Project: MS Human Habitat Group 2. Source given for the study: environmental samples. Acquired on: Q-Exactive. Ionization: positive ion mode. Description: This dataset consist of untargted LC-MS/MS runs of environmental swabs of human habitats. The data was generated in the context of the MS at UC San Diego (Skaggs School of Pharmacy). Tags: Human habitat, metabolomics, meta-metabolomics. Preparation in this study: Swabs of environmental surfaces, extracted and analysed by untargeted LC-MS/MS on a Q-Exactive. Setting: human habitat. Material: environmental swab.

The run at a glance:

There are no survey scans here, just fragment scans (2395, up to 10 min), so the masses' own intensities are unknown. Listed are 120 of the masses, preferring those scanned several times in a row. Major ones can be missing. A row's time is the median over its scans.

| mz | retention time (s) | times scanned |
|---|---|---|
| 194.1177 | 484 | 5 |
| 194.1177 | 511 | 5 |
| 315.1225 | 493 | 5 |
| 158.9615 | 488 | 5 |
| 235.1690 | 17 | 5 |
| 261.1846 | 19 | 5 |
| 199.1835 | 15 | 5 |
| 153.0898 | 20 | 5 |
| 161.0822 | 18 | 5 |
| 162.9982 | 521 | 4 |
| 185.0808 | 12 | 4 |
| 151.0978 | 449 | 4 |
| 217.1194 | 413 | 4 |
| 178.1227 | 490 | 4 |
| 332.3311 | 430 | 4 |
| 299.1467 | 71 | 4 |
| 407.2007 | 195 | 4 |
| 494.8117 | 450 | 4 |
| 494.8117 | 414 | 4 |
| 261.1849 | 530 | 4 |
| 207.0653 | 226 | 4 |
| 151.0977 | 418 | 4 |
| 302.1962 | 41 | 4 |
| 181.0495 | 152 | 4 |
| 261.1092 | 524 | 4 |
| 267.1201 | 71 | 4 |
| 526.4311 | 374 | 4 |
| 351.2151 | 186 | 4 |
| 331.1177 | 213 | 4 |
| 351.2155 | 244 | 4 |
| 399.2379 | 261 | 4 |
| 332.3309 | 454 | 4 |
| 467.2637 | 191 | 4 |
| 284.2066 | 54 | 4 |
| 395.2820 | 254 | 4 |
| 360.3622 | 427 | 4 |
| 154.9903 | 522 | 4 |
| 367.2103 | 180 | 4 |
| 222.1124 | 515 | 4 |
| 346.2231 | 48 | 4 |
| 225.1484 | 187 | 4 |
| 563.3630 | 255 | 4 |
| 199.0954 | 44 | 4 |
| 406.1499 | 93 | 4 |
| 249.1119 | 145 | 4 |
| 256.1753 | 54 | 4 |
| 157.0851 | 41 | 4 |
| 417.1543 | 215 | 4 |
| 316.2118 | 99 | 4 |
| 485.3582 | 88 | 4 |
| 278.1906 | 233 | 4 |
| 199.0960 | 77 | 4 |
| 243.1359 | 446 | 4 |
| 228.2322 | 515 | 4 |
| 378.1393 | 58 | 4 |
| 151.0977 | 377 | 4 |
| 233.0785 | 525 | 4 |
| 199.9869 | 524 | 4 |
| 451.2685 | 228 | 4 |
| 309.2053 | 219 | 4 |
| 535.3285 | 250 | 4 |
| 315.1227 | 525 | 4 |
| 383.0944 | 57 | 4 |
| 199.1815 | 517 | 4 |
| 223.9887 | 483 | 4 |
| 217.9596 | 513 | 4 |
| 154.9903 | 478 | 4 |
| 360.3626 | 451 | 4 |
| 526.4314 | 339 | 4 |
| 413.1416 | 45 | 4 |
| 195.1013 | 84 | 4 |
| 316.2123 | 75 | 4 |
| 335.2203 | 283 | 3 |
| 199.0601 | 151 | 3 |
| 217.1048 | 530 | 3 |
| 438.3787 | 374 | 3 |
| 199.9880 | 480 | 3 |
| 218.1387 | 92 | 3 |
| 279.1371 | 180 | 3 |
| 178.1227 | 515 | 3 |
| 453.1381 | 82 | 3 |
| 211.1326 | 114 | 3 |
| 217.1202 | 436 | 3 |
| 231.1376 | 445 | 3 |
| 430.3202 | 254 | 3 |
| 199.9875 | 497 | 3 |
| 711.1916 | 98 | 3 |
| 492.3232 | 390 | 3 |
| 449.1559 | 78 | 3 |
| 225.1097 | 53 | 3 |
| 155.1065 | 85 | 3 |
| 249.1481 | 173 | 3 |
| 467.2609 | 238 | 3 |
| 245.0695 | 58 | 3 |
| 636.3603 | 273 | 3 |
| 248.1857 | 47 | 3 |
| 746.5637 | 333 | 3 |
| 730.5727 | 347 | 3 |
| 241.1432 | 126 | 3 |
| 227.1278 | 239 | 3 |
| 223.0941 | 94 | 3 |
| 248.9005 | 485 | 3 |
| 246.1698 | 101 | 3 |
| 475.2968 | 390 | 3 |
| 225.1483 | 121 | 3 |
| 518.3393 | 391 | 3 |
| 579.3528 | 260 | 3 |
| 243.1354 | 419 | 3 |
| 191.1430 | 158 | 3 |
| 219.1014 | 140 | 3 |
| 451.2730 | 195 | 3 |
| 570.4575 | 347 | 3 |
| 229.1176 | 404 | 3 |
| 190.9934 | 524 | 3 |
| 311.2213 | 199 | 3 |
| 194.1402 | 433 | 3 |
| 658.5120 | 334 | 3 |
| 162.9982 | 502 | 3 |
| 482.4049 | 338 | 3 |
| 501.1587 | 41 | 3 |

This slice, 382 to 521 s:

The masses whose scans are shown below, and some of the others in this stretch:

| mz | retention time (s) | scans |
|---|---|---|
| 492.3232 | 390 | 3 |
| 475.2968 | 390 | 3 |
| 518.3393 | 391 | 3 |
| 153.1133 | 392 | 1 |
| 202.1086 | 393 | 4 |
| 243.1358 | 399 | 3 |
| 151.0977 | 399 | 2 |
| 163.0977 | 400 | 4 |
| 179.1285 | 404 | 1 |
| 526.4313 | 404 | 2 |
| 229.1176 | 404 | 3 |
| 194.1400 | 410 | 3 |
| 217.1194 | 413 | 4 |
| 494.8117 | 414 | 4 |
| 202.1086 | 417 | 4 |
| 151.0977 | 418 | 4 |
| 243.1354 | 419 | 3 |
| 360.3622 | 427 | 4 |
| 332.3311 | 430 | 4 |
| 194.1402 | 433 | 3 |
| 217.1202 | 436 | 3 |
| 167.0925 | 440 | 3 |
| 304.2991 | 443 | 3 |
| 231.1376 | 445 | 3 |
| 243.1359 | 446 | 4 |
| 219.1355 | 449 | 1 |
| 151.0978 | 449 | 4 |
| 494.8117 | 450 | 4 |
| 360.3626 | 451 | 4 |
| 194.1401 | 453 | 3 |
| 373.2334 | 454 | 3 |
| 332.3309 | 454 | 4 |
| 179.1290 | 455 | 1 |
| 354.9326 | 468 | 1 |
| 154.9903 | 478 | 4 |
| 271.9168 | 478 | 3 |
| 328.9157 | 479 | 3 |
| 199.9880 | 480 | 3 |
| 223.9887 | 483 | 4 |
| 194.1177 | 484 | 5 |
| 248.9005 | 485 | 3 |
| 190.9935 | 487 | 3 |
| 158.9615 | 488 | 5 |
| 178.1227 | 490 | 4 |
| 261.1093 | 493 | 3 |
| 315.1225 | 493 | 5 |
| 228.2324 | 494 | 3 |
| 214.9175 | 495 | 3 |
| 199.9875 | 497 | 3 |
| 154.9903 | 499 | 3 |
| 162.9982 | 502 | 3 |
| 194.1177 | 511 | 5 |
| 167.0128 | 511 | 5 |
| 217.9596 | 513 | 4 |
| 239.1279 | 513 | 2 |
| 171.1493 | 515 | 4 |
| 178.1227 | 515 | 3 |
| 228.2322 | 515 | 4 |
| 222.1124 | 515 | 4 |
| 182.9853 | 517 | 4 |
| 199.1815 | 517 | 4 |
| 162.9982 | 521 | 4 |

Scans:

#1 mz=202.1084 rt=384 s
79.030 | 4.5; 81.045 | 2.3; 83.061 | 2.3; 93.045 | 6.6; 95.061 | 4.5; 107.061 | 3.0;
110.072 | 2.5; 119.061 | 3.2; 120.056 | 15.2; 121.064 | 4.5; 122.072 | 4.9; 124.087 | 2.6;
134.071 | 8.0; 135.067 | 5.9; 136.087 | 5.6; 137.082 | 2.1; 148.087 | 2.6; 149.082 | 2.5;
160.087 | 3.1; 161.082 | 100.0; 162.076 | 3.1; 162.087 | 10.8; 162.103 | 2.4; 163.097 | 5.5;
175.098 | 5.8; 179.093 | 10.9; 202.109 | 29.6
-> Composition C10H12N5+; not identified further.
Fragment ions: m/z 79.030 C4H3N2+ (C6H9N3 lost); m/z 93.045 C5H5N2+ (C5H7N3 lost); m/z 95.061 C5H7N2+ (C5H5N3 lost); m/z 120.056 C6H6N3+ (C4H6N2 lost); m/z 122.072 C6H8N3+ (C4H4N2 lost); m/z 134.071 C7H8N3+ (C3H4N2 lost); m/z 136.087 C7H10N3+ (C3H2N2 lost); m/z 161.082 C8H9N4+ (C2H3N lost); m/z 163.097 C8H11N4+ (C2HN lost); m/z 175.098 C9H11N4+ (HCN lost); m/z 202.109 C10H12N5+ precursor

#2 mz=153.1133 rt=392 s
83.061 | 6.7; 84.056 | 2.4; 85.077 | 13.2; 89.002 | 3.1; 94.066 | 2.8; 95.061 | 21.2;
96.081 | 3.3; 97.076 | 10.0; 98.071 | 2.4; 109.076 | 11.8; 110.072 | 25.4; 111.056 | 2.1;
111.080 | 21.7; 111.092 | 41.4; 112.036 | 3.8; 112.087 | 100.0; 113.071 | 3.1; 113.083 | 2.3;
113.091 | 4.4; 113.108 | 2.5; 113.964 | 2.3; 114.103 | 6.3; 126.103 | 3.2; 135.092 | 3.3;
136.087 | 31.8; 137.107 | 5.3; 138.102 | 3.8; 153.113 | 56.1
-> Composition C7H13N4+; not identified further.
Fragment ions: m/z 83.061 C4H7N2+ (C3H6N2 lost); m/z 85.077 C4H9N2+ (C3H4N2 lost); m/z 95.061 C5H7N2+ (C2H6N2 lost); m/z 97.076 C5H9N2+ (C2H4N2 lost); m/z 109.076 C6H9N2+ (CH4N2 lost); m/z 110.072 C5H8N3+ (C2H5N lost); m/z 111.092 C6H11N2+ (CH2N2 lost); m/z 112.087 C5H10N3+ (C2H3N lost); m/z 114.103 C5H12N3+ (C2HN lost); m/z 136.087 C7H10N3+ (NH3 lost); m/z 153.113 C7H13N4+ precursor

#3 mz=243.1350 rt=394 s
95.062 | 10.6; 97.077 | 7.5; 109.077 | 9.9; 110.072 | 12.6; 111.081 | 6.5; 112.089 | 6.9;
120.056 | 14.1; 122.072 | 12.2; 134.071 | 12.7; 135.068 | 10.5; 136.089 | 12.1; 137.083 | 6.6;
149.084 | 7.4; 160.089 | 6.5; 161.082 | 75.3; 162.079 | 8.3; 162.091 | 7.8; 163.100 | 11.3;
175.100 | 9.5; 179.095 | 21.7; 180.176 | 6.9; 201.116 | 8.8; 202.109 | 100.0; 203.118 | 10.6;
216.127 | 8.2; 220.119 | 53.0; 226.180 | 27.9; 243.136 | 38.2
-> Composition C12H15N6+; not identified further. This ion alone may not settle the call.
Fragment ions: m/z 110.072 C5H8N3+ (C7H7N3 lost); m/z 120.056 C6H6N3+ (C6H9N3 lost); m/z 122.072 C6H8N3+ (C6H7N3 lost); m/z 134.071 C7H8N3+ (C5H7N3 lost); m/z 161.082 C8H9N4+ (C4H6N2 lost); m/z 202.109 C10H12N5+ (C2H3N lost); m/z 243.136 C12H15N6+ precursor

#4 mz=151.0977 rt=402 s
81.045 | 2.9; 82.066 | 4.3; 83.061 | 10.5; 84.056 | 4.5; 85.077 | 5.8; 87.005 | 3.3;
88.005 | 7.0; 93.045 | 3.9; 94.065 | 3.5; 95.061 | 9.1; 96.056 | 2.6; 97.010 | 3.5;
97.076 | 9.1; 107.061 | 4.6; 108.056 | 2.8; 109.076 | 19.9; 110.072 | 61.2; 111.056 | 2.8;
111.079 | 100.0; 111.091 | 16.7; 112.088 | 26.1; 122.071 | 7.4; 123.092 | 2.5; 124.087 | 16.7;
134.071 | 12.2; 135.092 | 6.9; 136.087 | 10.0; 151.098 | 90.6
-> Composition C7H11N4+; not identified further.
Fragment ions: m/z 82.066 C5H8N+ (C2H3N3 lost); m/z 83.061 C4H7N2+ (C3H4N2 lost); m/z 84.056 C3H6N3+ (C4H5N lost); m/z 85.077 C4H9N2+ (C3H2N2 lost); m/z 95.061 C5H7N2+ (C2H4N2 lost); m/z 97.076 C5H9N2+ (C2H2N2 lost); m/z 107.061 C6H7N2+ (CH4N2 lost); m/z 109.076 C6H9N2+ (CH2N2 lost); m/z 110.072 C5H8N3+ (C2H3N lost); m/z 111.091 C6H11N2+ (CN2 lost); m/z 112.088 C5H10N3+ (C2HN lost); m/z 122.071 C6H8N3+ (CH3N lost); m/z 124.087 C6H10N3+ (HCN lost); m/z 134.071 C7H8N3+ (NH3 lost); m/z 151.098 C7H11N4+ precursor

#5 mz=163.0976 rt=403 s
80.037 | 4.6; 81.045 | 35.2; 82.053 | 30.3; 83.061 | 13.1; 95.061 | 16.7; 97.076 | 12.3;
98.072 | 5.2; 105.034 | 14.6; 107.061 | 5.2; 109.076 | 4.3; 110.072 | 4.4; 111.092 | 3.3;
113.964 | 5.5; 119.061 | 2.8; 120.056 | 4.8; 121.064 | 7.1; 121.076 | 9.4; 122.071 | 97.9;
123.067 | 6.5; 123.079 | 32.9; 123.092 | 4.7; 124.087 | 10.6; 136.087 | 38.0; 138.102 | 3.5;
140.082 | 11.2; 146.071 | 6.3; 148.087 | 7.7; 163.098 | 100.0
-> Composition C8H11N4+; not identified further.
Fragment ions: m/z 81.045 C4H5N2+ (C4H6N2 lost); m/z 83.061 C4H7N2+ (C4H4N2 lost); m/z 95.061 C5H7N2+ (C3H4N2 lost); m/z 97.076 C5H9N2+ (C3H2N2 lost); m/z 98.072 C4H8N3+ (C4H3N lost); m/z 107.061 C6H7N2+ (C2H4N2 lost); m/z 109.076 C6H9N2+ (C2H2N2 lost); m/z 110.072 C5H8N3+ (C3H3N lost); m/z 120.056 C6H6N3+ (C2H5N lost); m/z 121.076 C7H9N2+ (CH2N2 lost); m/z 122.071 C6H8N3+ (C2H3N lost); m/z 124.087 C6H10N3+ (C2HN lost); m/z 136.087 C7H10N3+ (HCN lost); m/z 146.071 C8H8N3+ (NH3 lost); m/z 163.098 C8H11N4+ precursor

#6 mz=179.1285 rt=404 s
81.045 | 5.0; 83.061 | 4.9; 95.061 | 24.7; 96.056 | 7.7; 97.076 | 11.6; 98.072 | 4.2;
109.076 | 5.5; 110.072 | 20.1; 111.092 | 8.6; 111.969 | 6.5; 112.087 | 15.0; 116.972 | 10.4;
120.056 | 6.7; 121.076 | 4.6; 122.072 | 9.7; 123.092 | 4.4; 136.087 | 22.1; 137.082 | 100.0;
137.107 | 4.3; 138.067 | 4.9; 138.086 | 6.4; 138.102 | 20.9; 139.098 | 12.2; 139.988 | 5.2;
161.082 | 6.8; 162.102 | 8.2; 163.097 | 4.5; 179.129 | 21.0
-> C9H15N4+; most likely C9H14N4 as [M+H]+. No structure assigned.
Fragment ions: m/z 81.045 C4H5N2+ (C5H10N2 lost); m/z 83.061 C4H7N2+ (C5H8N2 lost); m/z 95.061 C5H7N2+ (C4H8N2 lost); m/z 96.056 C4H6N3+ (C5H9N lost); m/z 97.076 C5H9N2+ (C4H6N2 lost); m/z 98.072 C4H8N3+ (C5H7N lost); m/z 109.076 C6H9N2+ (C3H6N2 lost); m/z 110.072 C5H8N3+ (C4H7N lost); m/z 111.092 C6H11N2+ (C3H4N2 lost); m/z 112.087 C5H10N3+ (C4H5N lost); m/z 120.056 C6H6N3+ (C3H9N lost); m/z 121.076 C7H9N2+ (C2H6N2 lost); m/z 122.072 C6H8N3+ (C3H7N lost); m/z 136.087 C7H10N3+ (C2H5N lost); m/z 137.082 C6H9N4+ (C3H6 lost); m/z 137.107 C8H13N2+ (CH2N2 lost); m/z 138.102 C7H12N3+ (C2H3N lost); m/z 139.098 C6H11N4+ (C3H4 lost); m/z 162.102 C9H12N3+ (NH3 lost); m/z 179.129 C9H15N4+ precursor

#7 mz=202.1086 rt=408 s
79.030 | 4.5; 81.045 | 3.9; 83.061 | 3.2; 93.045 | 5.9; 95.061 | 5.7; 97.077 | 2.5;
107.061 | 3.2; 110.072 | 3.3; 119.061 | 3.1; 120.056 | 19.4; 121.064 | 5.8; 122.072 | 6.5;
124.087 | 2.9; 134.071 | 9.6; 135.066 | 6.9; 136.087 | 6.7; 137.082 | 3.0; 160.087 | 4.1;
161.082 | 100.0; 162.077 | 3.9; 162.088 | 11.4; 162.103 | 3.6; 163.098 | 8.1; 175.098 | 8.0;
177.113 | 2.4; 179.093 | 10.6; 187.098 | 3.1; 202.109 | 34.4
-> Composition C10H12N5+; not identified further.
Fragment ions: m/z 79.030 C4H3N2+ (C6H9N3 lost); m/z 93.045 C5H5N2+ (C5H7N3 lost); m/z 95.061 C5H7N2+ (C5H5N3 lost); m/z 120.056 C6H6N3+ (C4H6N2 lost); m/z 122.072 C6H8N3+ (C4H4N2 lost); m/z 134.071 C7H8N3+ (C3H4N2 lost); m/z 136.087 C7H10N3+ (C3H2N2 lost); m/z 160.087 C9H10N3+ (CH2N2 lost); m/z 161.082 C8H9N4+ (C2H3N lost); m/z 163.098 C8H11N4+ (C2HN lost); m/z 175.098 C9H11N4+ (HCN lost); m/z 202.109 C10H12N5+ precursor

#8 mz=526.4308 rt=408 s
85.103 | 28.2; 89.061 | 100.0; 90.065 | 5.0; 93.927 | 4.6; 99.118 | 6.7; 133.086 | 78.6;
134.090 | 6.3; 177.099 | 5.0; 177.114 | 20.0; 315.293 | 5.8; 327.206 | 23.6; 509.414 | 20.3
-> Best ion formula, uncertain: C27H60NO8+. This spectrum alone may not be enough to confirm it.

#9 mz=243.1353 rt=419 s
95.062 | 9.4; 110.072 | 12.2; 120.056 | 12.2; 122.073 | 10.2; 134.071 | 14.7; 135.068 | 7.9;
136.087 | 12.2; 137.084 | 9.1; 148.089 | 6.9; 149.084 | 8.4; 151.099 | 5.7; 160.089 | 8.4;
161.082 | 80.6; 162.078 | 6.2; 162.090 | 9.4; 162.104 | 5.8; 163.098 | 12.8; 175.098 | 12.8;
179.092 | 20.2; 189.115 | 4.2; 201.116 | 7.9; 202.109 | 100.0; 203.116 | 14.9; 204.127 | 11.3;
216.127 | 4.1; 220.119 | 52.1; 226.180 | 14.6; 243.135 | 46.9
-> Composition C12H15N6+; not identified further. This ion alone may not settle the call.
Fragment ions: m/z 110.072 C5H8N3+ (C7H7N3 lost); m/z 120.056 C6H6N3+ (C6H9N3 lost); m/z 134.071 C7H8N3+ (C5H7N3 lost); m/z 136.087 C7H10N3+ (C5H5N3 lost); m/z 151.099 C7H11N4+ (C5H4N2 lost); m/z 161.082 C8H9N4+ (C4H6N2 lost); m/z 162.078 C7H8N5+ (C5H7N lost); m/z 163.098 C8H11N4+ (C4H4N2 lost); m/z 175.098 C9H11N4+ (C3H4N2 lost); m/z 202.109 C10H12N5+ (C2H3N lost); m/z 203.116 C10H13N5+•; m/z 243.135 C12H15N6+ precursor

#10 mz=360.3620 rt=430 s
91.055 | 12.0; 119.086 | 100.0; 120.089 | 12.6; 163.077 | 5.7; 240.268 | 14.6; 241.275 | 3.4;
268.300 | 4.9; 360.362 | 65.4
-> Composition C25H46N+; not identified further.
Fragment ions: m/z 91.055 C7H7+; m/z 119.086 C9H11+; m/z 240.268 C16H34N+ (C9H12 lost); m/z 268.300 C18H38N+ (C7H8 lost); m/z 360.362 C25H46N+ precursor

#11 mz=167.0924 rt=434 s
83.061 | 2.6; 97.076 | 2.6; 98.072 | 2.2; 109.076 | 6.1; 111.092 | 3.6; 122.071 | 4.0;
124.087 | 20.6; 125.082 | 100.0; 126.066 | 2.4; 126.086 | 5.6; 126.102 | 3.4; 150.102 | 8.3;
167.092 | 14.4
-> C7H11N4O+; most likely C7H10N4O as [M+H]+. No structure assigned.
Fragment ions: m/z 109.076 C6H9N2+ (CH2N2O lost); m/z 122.071 C6H8N3+ (CH3NO lost); m/z 124.087 C6H10N3+ (HNCO lost); m/z 125.082 C5H9N4+ (C2H2O lost); m/z 167.092 C7H11N4O+ precursor
Candidates for C7H10N4O [M+H]+, with the chance of each: 0.06 CC(=O)Nc1nc(C)nc(C)n1 (in silico); 0.05 CC(=O)Nc1nnc(C)c(C)n1 (in silico); 0.04 N-[6-(methylamino)pyrimidin-4-yl]acetamide, CNc1cc(NC(C)=O)ncn1; 0.85 something else

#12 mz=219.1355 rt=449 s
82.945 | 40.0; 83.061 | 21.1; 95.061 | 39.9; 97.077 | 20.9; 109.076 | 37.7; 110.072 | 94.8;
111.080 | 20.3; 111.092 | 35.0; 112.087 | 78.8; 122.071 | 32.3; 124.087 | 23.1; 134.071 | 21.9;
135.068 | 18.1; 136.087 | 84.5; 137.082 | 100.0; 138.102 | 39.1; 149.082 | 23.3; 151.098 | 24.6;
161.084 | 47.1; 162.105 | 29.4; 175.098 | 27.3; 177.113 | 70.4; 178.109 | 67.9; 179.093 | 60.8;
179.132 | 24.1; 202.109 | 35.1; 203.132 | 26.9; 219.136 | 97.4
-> Composition C10H15N6+; not identified further.
Fragment ions: m/z 83.061 C4H7N2+ (C6H8N4 lost); m/z 95.061 C5H7N2+ (C5H8N4 lost); m/z 97.077 C5H9N2+ (C5H6N4 lost); m/z 109.076 C6H9N2+ (C4H6N4 lost); m/z 110.072 C5H8N3+ (C5H7N3 lost); m/z 111.092 C6H11N2+ (C4H4N4 lost); m/z 112.087 C5H10N3+ (C5H5N3 lost); m/z 122.071 C6H8N3+ (C4H7N3 lost); m/z 124.087 C6H10N3+ (C4H5N3 lost); m/z 134.071 C7H8N3+ (C3H7N3 lost); m/z 136.087 C7H10N3+ (C3H5N3 lost); m/z 137.082 C6H9N4+ (C4H6N2 lost); m/z 138.102 C7H12N3+ (C3H3N3 lost); m/z 149.082 C7H9N4+ (C3H6N2 lost); m/z 151.098 C7H11N4+ (C3H4N2 lost); m/z 175.098 C9H11N4+ (CH4N2 lost); m/z 178.109 C8H12N5+ (C2H3N lost); m/z 202.109 C10H12N5+ (NH3 lost); m/z 219.136 C10H15N6+ precursor

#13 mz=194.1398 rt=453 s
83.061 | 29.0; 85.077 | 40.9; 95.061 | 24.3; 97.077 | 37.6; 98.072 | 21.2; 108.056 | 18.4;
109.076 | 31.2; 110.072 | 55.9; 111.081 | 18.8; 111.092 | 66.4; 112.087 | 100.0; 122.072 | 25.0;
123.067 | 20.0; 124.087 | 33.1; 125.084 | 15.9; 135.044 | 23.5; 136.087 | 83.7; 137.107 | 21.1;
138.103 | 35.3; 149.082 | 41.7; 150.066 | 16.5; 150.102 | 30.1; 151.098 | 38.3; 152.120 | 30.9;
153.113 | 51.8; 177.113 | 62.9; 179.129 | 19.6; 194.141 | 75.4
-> Composition C9H16N5+; not identified further.
Fragment ions: m/z 83.061 C4H7N2+ (C5H9N3 lost); m/z 85.077 C4H9N2+ (C5H7N3 lost); m/z 95.061 C5H7N2+ (C4H9N3 lost); m/z 97.077 C5H9N2+ (C4H7N3 lost); m/z 98.072 C4H8N3+ (C5H8N2 lost); m/z 108.056 C5H6N3+ (C4H10N2 lost); m/z 109.076 C6H9N2+ (C3H7N3 lost); m/z 110.072 C5H8N3+ (C4H8N2 lost); m/z 111.092 C6H11N2+ (C3H5N3 lost); m/z 112.087 C5H10N3+ (C4H6N2 lost); m/z 122.072 C6H8N3+ (C3H8N2 lost); m/z 124.087 C6H10N3+ (C3H6N2 lost); m/z 136.087 C7H10N3+ (C2H6N2 lost); m/z 137.107 C8H13N2+ (CH3N3 lost); m/z 138.103 C7H12N3+ (C2H4N2 lost); m/z 149.082 C7H9N4+ (C2H7N lost); m/z 150.102 C8H12N3+ (CH4N2 lost); m/z 151.098 C7H11N4+ (C2H5N lost); m/z 153.113 C7H13N4+ (C2H3N lost); m/z 194.141 C9H16N5+ precursor

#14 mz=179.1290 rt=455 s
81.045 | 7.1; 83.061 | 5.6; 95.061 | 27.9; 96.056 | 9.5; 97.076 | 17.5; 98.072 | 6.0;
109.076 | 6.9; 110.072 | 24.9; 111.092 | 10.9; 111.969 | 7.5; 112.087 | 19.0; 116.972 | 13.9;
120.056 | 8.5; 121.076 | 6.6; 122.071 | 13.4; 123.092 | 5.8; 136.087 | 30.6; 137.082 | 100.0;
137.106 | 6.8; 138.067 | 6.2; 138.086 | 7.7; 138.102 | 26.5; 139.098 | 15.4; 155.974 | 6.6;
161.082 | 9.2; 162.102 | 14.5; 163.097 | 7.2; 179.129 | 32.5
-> Composition C9H15N4+; not identified further.
Fragment ions: m/z 81.045 C4H5N2+ (C5H10N2 lost); m/z 83.061 C4H7N2+ (C5H8N2 lost); m/z 95.061 C5H7N2+ (C4H8N2 lost); m/z 96.056 C4H6N3+ (C5H9N lost); m/z 97.076 C5H9N2+ (C4H6N2 lost); m/z 98.072 C4H8N3+ (C5H7N lost); m/z 109.076 C6H9N2+ (C3H6N2 lost); m/z 110.072 C5H8N3+ (C4H7N lost); m/z 111.092 C6H11N2+ (C3H4N2 lost); m/z 112.087 C5H10N3+ (C4H5N lost); m/z 120.056 C6H6N3+ (C3H9N lost); m/z 121.076 C7H9N2+ (C2H6N2 lost); m/z 122.071 C6H8N3+ (C3H7N lost); m/z 136.087 C7H10N3+ (C2H5N lost); m/z 137.082 C6H9N4+ (C3H6 lost); m/z 138.102 C7H12N3+ (C2H3N lost); m/z 139.098 C6H11N4+ (C3H4 lost); m/z 162.102 C9H12N3+ (NH3 lost); m/z 163.097 C8H11N4+ (CH4 lost); m/z 179.129 C9H15N4+ precursor

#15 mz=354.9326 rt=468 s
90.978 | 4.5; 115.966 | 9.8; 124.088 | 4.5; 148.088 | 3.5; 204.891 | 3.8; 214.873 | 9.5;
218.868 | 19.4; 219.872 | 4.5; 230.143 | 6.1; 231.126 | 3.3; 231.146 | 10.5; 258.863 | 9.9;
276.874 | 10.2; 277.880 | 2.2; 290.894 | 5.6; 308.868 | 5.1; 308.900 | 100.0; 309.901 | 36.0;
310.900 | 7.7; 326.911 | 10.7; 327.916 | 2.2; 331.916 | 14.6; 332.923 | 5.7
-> Likely inorganic or metal-containing ion.

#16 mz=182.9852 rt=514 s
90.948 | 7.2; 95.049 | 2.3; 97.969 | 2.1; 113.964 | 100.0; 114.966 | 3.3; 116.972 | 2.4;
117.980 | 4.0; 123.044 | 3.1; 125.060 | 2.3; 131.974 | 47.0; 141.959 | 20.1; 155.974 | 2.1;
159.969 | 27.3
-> Likely inorganic or metal-containing ion.

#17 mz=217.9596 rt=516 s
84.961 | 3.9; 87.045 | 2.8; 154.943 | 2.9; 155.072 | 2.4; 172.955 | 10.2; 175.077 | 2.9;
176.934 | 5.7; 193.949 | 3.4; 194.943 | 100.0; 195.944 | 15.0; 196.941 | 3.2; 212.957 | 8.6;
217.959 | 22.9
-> Likely inorganic or metal-containing ion.

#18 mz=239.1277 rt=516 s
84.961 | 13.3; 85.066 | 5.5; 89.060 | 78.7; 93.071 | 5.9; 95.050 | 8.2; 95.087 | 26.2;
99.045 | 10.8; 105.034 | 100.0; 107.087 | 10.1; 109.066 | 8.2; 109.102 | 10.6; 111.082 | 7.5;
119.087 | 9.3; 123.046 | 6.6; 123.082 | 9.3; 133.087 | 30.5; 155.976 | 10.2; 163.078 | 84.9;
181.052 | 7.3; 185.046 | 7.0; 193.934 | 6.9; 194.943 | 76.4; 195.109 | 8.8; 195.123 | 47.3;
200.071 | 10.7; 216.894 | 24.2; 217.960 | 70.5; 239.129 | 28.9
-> Best ion formula, uncertain: C13H19O4+. This spectrum alone may not be enough to confirm it. Much of the strong signal is not assigned to this ion.

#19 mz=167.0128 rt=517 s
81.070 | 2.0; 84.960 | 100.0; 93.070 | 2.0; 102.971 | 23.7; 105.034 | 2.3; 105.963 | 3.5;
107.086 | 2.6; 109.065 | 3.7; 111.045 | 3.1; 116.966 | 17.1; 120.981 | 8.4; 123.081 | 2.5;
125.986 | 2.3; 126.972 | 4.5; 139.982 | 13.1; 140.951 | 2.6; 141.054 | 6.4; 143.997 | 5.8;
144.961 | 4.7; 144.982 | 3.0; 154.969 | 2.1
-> Likely inorganic or metal-containing ion.

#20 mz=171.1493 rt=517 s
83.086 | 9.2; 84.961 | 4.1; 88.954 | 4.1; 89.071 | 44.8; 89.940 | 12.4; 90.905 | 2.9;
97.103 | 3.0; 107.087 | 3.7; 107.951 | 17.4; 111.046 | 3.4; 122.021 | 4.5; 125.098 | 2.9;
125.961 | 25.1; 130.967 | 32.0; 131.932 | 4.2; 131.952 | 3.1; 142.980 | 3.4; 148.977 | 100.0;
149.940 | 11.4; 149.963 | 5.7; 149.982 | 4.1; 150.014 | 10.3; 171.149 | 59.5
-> Best ion formula, uncertain: C9H19N2O+. This spectrum alone may not be enough to confirm it. Much of the strong signal is not assigned to this ion.

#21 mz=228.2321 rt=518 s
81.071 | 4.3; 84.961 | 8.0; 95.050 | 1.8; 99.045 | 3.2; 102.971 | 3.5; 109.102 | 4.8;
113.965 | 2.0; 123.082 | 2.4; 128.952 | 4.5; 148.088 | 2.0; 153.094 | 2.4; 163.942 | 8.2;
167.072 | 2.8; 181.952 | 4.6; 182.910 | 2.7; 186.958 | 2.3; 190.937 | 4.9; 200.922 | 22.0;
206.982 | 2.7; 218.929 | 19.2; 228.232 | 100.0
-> Likely inorganic or metal-containing ion.

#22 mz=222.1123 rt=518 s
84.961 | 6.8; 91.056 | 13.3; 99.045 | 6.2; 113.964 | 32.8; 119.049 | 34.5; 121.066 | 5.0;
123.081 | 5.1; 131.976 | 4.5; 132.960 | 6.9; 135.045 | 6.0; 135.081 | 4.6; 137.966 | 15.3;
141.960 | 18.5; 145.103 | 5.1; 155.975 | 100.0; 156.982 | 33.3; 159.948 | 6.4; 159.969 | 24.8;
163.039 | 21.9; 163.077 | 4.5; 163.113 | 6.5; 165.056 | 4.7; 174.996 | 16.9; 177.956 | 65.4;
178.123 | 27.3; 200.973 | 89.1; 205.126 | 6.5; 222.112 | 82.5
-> Best ion formula, uncertain: C12H16NO3+. This scan alone may not settle the call. Much of the strong signal is not assigned to this ion.

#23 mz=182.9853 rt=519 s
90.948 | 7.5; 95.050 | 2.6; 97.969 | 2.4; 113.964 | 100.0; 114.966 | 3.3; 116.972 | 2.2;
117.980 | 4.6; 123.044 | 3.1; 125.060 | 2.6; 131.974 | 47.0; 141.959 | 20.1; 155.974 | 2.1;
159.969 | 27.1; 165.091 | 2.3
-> Likely inorganic or metal-containing ion.

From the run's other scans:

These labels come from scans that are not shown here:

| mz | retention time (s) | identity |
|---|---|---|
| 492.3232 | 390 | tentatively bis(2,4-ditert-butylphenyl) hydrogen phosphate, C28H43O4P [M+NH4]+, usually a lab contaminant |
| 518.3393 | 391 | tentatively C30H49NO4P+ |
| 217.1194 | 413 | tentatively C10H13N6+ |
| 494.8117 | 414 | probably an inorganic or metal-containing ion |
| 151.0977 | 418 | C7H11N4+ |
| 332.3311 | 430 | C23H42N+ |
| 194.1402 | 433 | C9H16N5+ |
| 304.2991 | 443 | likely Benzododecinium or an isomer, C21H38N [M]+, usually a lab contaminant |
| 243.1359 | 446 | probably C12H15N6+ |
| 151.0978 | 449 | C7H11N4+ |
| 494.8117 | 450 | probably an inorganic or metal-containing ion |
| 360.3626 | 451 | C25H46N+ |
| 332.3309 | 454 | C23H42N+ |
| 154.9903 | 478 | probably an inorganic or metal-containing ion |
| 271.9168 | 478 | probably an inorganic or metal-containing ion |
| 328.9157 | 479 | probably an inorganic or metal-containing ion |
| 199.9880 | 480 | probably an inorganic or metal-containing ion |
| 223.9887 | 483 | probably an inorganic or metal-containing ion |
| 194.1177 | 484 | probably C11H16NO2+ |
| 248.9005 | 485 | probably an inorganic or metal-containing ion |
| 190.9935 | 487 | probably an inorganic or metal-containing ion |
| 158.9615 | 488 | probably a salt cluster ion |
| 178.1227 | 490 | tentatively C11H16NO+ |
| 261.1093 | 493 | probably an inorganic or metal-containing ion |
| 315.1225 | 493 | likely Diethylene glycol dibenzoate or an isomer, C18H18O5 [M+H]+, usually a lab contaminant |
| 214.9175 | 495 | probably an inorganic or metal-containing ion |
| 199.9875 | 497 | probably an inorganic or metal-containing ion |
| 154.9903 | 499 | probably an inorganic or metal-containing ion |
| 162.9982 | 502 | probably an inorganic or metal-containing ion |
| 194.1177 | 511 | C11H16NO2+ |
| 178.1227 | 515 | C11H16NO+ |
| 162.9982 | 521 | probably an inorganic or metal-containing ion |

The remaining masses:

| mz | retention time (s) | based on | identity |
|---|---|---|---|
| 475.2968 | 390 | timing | probably [M+H]+ of the molecule that gives 492.3232 (C28H43O4P), usually a lab contaminant |
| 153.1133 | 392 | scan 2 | C7H13N4+ |
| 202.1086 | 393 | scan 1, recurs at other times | C10H12N5+ (perhaps background, or a peak's tail) |
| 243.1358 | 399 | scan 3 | probably C12H15N6+ |
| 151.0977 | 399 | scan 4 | C7H11N4+ |
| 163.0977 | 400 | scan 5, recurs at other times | C8H11N4+ (perhaps background, or a peak's tail) |
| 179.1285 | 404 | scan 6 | probably C9H14N4 [M+H]+ |
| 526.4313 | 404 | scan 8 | tentatively C27H60NO8+ |
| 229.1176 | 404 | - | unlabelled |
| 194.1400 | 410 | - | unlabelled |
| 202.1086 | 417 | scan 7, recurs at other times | C10H12N5+ (perhaps background, or a peak's tail) |
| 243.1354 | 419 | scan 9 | probably C12H15N6+ |
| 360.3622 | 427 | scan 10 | C25H46N+ |
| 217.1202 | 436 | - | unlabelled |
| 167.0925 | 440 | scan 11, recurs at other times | probably C7H10N4O [M+H]+ (perhaps background, or a peak's tail) |
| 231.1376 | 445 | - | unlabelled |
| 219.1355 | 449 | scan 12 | C10H15N6+ |
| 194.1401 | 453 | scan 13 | C9H16N5+ |
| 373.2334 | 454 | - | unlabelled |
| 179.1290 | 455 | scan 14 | C9H15N4+ |
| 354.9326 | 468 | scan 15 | probably an inorganic or metal-containing ion |
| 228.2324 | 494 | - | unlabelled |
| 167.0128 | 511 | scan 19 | probably an inorganic or metal-containing ion |
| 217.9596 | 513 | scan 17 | probably an inorganic or metal-containing ion |
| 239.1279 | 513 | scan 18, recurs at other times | tentatively C13H19O4+ (the spectrum may be mixed) (perhaps background, or a peak's tail) |
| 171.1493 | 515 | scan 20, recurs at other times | tentatively C9H19N2O+ (the spectrum may be mixed) (perhaps background, or a peak's tail) |
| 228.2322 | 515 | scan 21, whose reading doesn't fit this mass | unlabelled |
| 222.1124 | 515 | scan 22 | tentatively C12H16NO3+ (the spectrum may be mixed) |
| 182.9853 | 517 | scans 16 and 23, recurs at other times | probably an inorganic or metal-containing ion (perhaps background, or a peak's tail) |
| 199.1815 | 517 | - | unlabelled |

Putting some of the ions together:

- At 390 s, 2 masses probably come from one molecule, tentatively bis(2,4-ditert-butylphenyl) hydrogen phosphate (C28H43O4P), usually a lab contaminant: 492.3232 [M+NH4]+ and 475.2968 [M+H]+.